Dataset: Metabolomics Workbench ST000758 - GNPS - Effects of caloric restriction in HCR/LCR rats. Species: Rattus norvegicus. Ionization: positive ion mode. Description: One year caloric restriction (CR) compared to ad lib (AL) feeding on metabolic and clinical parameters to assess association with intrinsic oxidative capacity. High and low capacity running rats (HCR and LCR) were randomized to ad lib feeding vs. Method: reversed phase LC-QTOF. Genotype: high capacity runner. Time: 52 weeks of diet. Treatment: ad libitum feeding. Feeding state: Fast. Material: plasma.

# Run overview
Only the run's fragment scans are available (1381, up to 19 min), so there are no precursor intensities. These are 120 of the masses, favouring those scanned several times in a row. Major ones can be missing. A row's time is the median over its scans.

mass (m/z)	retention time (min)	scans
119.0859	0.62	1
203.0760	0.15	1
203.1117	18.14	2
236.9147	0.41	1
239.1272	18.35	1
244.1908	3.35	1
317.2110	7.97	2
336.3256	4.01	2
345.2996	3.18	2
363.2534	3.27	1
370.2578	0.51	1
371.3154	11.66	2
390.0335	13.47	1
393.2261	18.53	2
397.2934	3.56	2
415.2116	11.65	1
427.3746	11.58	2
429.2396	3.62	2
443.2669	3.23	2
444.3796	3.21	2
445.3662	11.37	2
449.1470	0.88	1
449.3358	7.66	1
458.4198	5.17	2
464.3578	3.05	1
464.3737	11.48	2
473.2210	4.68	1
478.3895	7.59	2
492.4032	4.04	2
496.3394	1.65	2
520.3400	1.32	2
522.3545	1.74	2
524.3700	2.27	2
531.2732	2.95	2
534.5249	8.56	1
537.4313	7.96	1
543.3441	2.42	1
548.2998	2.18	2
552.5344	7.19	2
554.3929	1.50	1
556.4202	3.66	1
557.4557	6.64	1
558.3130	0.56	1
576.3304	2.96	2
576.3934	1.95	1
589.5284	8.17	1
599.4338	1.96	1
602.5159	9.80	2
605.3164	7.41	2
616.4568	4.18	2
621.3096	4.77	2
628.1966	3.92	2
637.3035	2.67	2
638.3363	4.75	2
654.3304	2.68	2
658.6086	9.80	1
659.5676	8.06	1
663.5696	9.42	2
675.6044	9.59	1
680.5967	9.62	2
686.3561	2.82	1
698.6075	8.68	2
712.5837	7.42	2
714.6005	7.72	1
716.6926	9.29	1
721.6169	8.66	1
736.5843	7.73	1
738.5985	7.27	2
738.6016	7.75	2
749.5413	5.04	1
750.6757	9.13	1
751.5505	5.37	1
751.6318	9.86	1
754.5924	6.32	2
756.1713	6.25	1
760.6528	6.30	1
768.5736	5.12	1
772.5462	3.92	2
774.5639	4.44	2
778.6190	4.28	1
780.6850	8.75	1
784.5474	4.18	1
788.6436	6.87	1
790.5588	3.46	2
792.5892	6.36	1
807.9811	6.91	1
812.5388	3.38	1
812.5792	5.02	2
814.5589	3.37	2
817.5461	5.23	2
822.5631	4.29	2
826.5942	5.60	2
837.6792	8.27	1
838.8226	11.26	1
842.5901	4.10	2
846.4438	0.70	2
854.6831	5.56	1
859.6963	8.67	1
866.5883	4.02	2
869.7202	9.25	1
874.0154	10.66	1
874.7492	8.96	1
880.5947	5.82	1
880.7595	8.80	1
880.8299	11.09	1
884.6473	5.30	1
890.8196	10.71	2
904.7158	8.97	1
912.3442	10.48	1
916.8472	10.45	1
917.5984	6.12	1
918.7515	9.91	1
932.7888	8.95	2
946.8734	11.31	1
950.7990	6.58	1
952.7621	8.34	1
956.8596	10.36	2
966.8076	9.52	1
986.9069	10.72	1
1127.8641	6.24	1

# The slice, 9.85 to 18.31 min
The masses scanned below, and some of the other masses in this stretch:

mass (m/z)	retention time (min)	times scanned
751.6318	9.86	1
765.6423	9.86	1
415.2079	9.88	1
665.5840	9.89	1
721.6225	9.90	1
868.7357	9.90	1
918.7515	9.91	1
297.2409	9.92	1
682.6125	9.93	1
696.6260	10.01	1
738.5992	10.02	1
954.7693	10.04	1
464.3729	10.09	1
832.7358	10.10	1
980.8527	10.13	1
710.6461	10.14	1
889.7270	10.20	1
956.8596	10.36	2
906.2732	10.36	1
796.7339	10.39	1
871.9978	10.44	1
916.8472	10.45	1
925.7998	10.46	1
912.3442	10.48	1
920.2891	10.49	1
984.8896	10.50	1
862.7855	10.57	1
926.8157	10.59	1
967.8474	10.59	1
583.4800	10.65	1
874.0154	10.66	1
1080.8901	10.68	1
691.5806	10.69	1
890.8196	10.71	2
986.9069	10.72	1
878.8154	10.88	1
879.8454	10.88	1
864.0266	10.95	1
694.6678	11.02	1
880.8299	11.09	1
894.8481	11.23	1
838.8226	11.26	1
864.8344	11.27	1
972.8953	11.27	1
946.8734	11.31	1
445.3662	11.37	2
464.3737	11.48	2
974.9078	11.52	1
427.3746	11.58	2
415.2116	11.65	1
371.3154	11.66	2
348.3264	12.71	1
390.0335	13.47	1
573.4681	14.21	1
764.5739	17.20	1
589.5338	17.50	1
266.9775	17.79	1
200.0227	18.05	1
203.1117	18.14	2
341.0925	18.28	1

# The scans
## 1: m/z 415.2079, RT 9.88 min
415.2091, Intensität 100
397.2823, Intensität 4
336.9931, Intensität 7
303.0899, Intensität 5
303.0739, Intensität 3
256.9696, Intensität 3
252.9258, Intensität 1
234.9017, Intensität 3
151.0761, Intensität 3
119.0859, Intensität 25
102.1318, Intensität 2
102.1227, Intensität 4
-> Best ion formula, uncertain: C22H32NaO6+.
Peak formulas, by exact mass:
- 119.0859: C9H11+
- 151.0761: C9H11O2+
- 415.2091: C22H32NaO6+ (precursor)

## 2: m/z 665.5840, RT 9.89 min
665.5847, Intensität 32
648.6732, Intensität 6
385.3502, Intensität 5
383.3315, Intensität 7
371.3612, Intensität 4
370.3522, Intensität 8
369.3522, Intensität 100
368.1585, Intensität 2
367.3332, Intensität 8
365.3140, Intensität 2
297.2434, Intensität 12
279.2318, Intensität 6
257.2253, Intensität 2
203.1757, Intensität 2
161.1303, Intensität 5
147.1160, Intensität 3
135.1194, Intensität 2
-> Best ion formula, uncertain: C45H77O3+. Another ion of the same compound would help confirm this.
Peak formulas, by exact mass:
- 279.2318: C18H31O2+
- 297.2434: C18H33O3+
- 369.3522: C27H45+
- 383.3315: C27H43O+
- 665.5847: C45H77O3+ (precursor)

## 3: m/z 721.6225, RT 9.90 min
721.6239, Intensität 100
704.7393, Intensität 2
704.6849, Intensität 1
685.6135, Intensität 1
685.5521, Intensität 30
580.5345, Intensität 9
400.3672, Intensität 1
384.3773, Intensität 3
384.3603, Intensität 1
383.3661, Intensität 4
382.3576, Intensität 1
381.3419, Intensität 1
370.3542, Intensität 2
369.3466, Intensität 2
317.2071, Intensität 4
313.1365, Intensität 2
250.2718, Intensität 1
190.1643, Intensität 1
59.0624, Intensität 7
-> Best ion formula, uncertain: C47H81N2O3+. Another ion of the same compound would help confirm this.

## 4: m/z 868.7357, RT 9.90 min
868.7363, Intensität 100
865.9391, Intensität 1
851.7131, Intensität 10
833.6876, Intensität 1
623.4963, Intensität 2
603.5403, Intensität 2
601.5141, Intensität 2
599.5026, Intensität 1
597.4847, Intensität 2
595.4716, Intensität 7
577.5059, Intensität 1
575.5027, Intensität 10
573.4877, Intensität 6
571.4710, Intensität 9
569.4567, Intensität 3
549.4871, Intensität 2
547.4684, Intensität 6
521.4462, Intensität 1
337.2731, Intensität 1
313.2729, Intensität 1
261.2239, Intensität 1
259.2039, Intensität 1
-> triacylglycerol; TG 52:6; C55H94O6; [M+NH4]+. Only the total of carbons and double bonds is known.
Peak formulas, by exact mass:
- 313.2729: C19H37O3+
- 337.2731: C21H37O3+
- 549.4871: C35H65O4+
- 569.4567: C37H61O4+
- 571.4710: C37H63O4+
- 573.4877: C37H65O4+
- 575.5027: C37H67O4+
- 595.4716: C39H63O4+
- 599.5026: C39H67O4+
- 603.5403: C42H69NO+•
- 851.7131: C55H95O6+
- 868.7363: C55H98NO6+ (precursor)

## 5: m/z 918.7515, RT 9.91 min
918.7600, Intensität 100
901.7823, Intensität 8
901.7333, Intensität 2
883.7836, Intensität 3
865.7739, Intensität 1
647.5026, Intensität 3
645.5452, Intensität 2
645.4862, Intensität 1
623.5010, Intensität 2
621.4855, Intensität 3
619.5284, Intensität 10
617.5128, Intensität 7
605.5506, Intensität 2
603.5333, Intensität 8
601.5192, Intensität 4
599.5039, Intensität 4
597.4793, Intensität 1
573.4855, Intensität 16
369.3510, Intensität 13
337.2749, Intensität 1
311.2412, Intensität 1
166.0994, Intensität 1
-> triacylglycerol; TG 56:9; C59H96O6; [M+NH4]+.
Peak formulas, by exact mass:
- 337.2749: C21H37O3+
- 369.3510: C27H45+
- 599.5039: C39H67O4+
- 601.5192: C39H69O4+
- 603.5333: C39H71O4+
- 605.5506: C39H73O4+
- 617.5128: C39H69O5+
- 619.5284: C39H71O5+
- 645.4862: C43H65O4+
- 645.5452: C41H73O5+
- 647.5026: C43H67O4+
- 901.7333: C59H97O6+
- 918.7600: C59H100NO6+ (precursor)

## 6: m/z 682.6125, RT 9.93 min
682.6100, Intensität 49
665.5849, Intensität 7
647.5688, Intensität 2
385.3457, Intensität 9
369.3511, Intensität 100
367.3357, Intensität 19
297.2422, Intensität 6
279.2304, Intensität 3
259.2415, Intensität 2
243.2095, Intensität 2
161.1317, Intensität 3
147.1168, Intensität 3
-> Lipid CE 18:2;O (C45H76O3, [M+NH4]+); chains and positions are not fixed.
Peak formulas, by exact mass:
- 297.2422: C18H33O3+
- 367.3357: C27H43+
- 369.3511: C27H45+
- 385.3457: C27H45O+
- 682.6100: C45H80NO3+ (precursor)

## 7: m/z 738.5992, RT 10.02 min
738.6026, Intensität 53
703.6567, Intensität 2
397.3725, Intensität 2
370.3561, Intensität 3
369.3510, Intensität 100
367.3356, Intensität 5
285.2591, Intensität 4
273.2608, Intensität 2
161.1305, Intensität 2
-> Tentatively CCCCCC(O)C=CC1C(O)CC(=O)C1CC=CCCCC(=O)OC1CCC2(C)C(=CCC3C2CCC2(C)C(C(C)CCCC(C)C)CCC32)C1 or a related isomer (C47H76O5, [M+NH4]+). Likely class: Steroids and steroid derivatives.
Peak formulas, by exact mass:
- 367.3356: C27H43+
- 369.3510: C27H45+
- 738.6026: C47H80NO5+ (precursor)
Ranked candidates for C47H76O5 [M+NH4]+:
- 30% CCCCCC(O)C=CC1C(O)CC(=O)C1CC=CCCCC(=O)OC1CCC2(C)C(=CCC3C2CCC2(C)C(C(C)CCCC(C)C)CCC32)C1
- 70% other

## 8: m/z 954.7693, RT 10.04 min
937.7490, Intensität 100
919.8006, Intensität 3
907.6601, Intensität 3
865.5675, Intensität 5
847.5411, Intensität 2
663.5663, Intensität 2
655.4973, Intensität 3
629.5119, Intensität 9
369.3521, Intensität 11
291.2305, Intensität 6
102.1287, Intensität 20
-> Neutral losses: NH3 to 937.7490. Small ions: 102.1287 C6H16N+.

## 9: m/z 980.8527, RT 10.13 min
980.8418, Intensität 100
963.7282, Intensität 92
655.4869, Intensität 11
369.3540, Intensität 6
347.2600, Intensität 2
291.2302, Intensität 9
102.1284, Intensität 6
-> Best ion formula, uncertain: C63H112NO6+. What was isolated is the M+2 isotope of that ion.

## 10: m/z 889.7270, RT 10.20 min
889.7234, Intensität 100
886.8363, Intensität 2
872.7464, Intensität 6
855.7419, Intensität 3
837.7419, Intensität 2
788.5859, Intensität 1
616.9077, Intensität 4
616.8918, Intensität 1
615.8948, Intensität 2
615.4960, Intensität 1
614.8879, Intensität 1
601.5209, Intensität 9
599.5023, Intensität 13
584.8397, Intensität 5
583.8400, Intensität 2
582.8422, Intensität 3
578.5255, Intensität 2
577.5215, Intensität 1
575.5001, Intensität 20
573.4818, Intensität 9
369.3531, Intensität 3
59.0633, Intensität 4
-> Best ion formula, uncertain: C56H98NaO6+.
Peak formulas, by exact mass:
- 369.3531: C27H45+
- 575.5001: C35H68NaO4+
- 577.5215: C37H69O4+
- 615.4960: C37H68NaO5+
- 889.7234: C56H98NaO6+ (precursor)

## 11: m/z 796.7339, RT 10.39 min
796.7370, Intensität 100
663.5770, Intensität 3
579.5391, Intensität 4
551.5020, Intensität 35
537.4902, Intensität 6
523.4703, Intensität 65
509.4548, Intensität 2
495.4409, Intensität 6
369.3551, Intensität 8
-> [M+NH4]+ of TG 46:0, C49H94O6 (rule-based lipid annotation).
Peak formulas, by exact mass:
- 495.4409: C31H59O4+
- 537.4902: C34H65O4+
- 551.5020: C35H67O4+
- 579.5391: C37H71O4+
- 796.7370: C49H98NO6+ (precursor)

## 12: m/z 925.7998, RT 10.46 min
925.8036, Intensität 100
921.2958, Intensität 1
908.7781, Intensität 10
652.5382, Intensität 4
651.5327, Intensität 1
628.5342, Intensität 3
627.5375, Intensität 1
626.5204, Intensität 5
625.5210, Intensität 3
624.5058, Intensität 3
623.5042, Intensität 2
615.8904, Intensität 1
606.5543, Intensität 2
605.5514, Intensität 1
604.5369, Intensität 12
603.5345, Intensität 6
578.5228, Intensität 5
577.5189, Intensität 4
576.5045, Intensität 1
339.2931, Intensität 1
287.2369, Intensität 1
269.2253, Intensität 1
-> Ion formula C59H106NO6+; adduct and structure open. What was isolated is the M+1 isotope of that ion.

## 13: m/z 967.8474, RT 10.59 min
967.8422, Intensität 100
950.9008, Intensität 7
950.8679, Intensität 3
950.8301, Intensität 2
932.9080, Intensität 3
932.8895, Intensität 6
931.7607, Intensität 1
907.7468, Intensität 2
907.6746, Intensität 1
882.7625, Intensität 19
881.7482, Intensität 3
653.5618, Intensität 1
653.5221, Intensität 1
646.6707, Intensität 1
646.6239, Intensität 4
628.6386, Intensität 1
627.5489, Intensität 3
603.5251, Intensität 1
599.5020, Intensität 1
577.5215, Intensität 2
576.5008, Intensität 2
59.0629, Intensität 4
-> Best ion formula, uncertain: C61H111N2O6+. Another ion of the same compound would help confirm this.

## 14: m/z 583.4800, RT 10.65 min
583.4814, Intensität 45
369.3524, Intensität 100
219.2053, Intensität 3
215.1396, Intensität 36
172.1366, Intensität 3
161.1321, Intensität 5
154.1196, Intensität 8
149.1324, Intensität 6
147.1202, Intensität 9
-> Small ions: 161.1321 C12H17+, 149.1324 C11H17+. Candidate ion formulas, none certain: C37H63N2O3+ 0.11.

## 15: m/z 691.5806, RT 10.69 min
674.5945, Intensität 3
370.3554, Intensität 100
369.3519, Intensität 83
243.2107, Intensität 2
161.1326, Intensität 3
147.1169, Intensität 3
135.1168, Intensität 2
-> Candidate ion formulas, none certain: C38H79N2O8+ 0.08.

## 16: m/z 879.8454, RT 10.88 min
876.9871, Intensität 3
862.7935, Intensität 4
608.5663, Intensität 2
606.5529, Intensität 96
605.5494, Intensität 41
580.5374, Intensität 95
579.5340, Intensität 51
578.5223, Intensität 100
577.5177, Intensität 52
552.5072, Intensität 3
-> Best ion formula, uncertain: C55H111N2O5+. Another ion of the same compound would help confirm this.

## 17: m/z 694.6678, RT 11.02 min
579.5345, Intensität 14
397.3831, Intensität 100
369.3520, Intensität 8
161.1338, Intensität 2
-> Candidate ion formulas, none certain: C44H88NO4+ 0.35.

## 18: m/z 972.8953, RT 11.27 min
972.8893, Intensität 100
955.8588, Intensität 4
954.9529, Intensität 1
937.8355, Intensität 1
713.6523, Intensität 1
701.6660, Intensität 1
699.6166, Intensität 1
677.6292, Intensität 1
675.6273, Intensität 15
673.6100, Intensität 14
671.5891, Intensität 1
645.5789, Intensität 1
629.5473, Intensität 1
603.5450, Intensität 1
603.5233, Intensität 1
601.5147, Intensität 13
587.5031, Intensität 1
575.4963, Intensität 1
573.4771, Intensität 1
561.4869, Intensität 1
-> Level 4: C62H118NO6+.
Peak formulas, by exact mass:
- 561.4869: C36H65O4+
- 587.5031: C38H67O4+
- 675.6273: C44H83O4+
- 701.6660: C43H89O6+
- 972.8893: C62H118NO6+ (precursor)

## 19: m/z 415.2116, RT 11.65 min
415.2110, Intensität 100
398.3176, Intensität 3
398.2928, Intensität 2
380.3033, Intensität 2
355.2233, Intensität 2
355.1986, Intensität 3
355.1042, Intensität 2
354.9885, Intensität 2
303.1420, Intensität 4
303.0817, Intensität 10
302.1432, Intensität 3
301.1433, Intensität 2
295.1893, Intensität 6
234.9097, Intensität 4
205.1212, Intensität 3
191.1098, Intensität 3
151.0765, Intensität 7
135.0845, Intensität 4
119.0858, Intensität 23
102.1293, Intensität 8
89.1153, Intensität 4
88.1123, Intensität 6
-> Best ion formula, uncertain: C24H31O6+.

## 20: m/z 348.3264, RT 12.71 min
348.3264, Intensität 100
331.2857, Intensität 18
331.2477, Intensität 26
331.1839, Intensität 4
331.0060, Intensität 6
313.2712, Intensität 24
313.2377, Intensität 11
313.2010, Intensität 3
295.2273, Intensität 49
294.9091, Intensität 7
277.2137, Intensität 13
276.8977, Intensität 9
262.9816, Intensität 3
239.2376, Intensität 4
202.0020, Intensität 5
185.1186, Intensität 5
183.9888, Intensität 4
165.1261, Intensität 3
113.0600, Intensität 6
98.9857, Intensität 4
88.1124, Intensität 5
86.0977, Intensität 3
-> Best ion formula, uncertain: C23H42NO+.

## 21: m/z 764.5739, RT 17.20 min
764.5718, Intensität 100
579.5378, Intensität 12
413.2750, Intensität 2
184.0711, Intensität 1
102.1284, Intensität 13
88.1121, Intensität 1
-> Small ions: 102.1284 C6H16N+, 88.1121 C5H14N+.

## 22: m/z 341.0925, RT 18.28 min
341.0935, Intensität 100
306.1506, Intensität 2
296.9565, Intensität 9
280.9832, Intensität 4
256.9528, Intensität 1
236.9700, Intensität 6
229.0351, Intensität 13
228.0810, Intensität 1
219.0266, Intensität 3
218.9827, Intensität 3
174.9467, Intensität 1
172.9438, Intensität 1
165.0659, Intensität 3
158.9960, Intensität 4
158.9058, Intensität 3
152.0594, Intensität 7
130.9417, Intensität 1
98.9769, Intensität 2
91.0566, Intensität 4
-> Best ion formula, uncertain: C19H18O4P+.

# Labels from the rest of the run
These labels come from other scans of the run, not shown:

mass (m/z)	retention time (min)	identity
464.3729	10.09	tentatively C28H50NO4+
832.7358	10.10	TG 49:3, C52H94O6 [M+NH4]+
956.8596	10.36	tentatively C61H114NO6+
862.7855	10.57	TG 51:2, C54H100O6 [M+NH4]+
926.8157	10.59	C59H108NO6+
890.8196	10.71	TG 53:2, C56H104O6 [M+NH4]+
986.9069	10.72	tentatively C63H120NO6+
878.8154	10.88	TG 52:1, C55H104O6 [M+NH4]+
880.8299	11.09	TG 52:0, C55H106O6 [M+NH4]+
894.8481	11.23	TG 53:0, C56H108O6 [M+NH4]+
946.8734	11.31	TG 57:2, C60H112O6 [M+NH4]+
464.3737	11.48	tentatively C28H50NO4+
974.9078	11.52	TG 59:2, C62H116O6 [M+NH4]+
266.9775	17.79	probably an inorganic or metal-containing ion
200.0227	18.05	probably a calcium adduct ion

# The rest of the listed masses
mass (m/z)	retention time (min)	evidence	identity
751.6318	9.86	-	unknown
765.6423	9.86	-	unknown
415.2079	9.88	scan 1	tentatively C22H32NaO6+
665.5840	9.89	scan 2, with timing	probably [M+H]+ of the molecule that gives 682.6125 (CE 18:2;O)
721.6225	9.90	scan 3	tentatively C47H81N2O3+
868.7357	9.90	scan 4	TG 52:6, C55H94O6 [M+NH4]+
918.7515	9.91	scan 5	TG 56:9, C59H96O6 [M+NH4]+
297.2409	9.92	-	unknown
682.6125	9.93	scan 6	CE 18:2;O, C45H76O3 [M+NH4]+
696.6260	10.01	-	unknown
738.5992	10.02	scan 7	tentatively CCCCCC(O)C=CC1C(O)CC(=O)C1CC=CCCCC(=O)OC1CCC2(C)C(=CCC3C2CCC2(C)C(C(C)CCCC(C)C)CCC32)C1 or an isomer, C47H76O5 [M+NH4]+
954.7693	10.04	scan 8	unknown
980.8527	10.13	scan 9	perhaps an isotope peak of C63H112NO6+
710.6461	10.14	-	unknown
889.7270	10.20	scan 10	tentatively C56H98NaO6+
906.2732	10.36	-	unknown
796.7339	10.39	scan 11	TG 46:0, C49H94O6 [M+NH4]+
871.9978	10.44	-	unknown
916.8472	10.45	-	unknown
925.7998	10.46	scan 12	perhaps an isotope peak of C59H106NO6+
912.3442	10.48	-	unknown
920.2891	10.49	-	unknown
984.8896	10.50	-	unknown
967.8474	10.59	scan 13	tentatively C61H111N2O6+
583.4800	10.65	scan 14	unknown
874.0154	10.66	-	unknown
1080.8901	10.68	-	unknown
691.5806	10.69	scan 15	unknown
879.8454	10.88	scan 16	tentatively C55H111N2O5+
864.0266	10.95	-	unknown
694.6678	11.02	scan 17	unknown
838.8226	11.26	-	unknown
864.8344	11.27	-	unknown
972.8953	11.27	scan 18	C62H118NO6+
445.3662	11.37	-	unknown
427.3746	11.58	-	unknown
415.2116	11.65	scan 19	tentatively C24H31O6+
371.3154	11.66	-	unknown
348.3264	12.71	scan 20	tentatively C23H42NO+
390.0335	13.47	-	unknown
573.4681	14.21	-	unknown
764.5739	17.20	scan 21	unknown
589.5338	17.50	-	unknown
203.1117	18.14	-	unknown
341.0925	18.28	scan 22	tentatively C19H18O4P+

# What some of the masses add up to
- At 9.93 min, 2 masses probably come from one molecule, CE 18:2;O (C45H76O3): 682.6125 [M+NH4]+ and 665.5840 [M+H]+.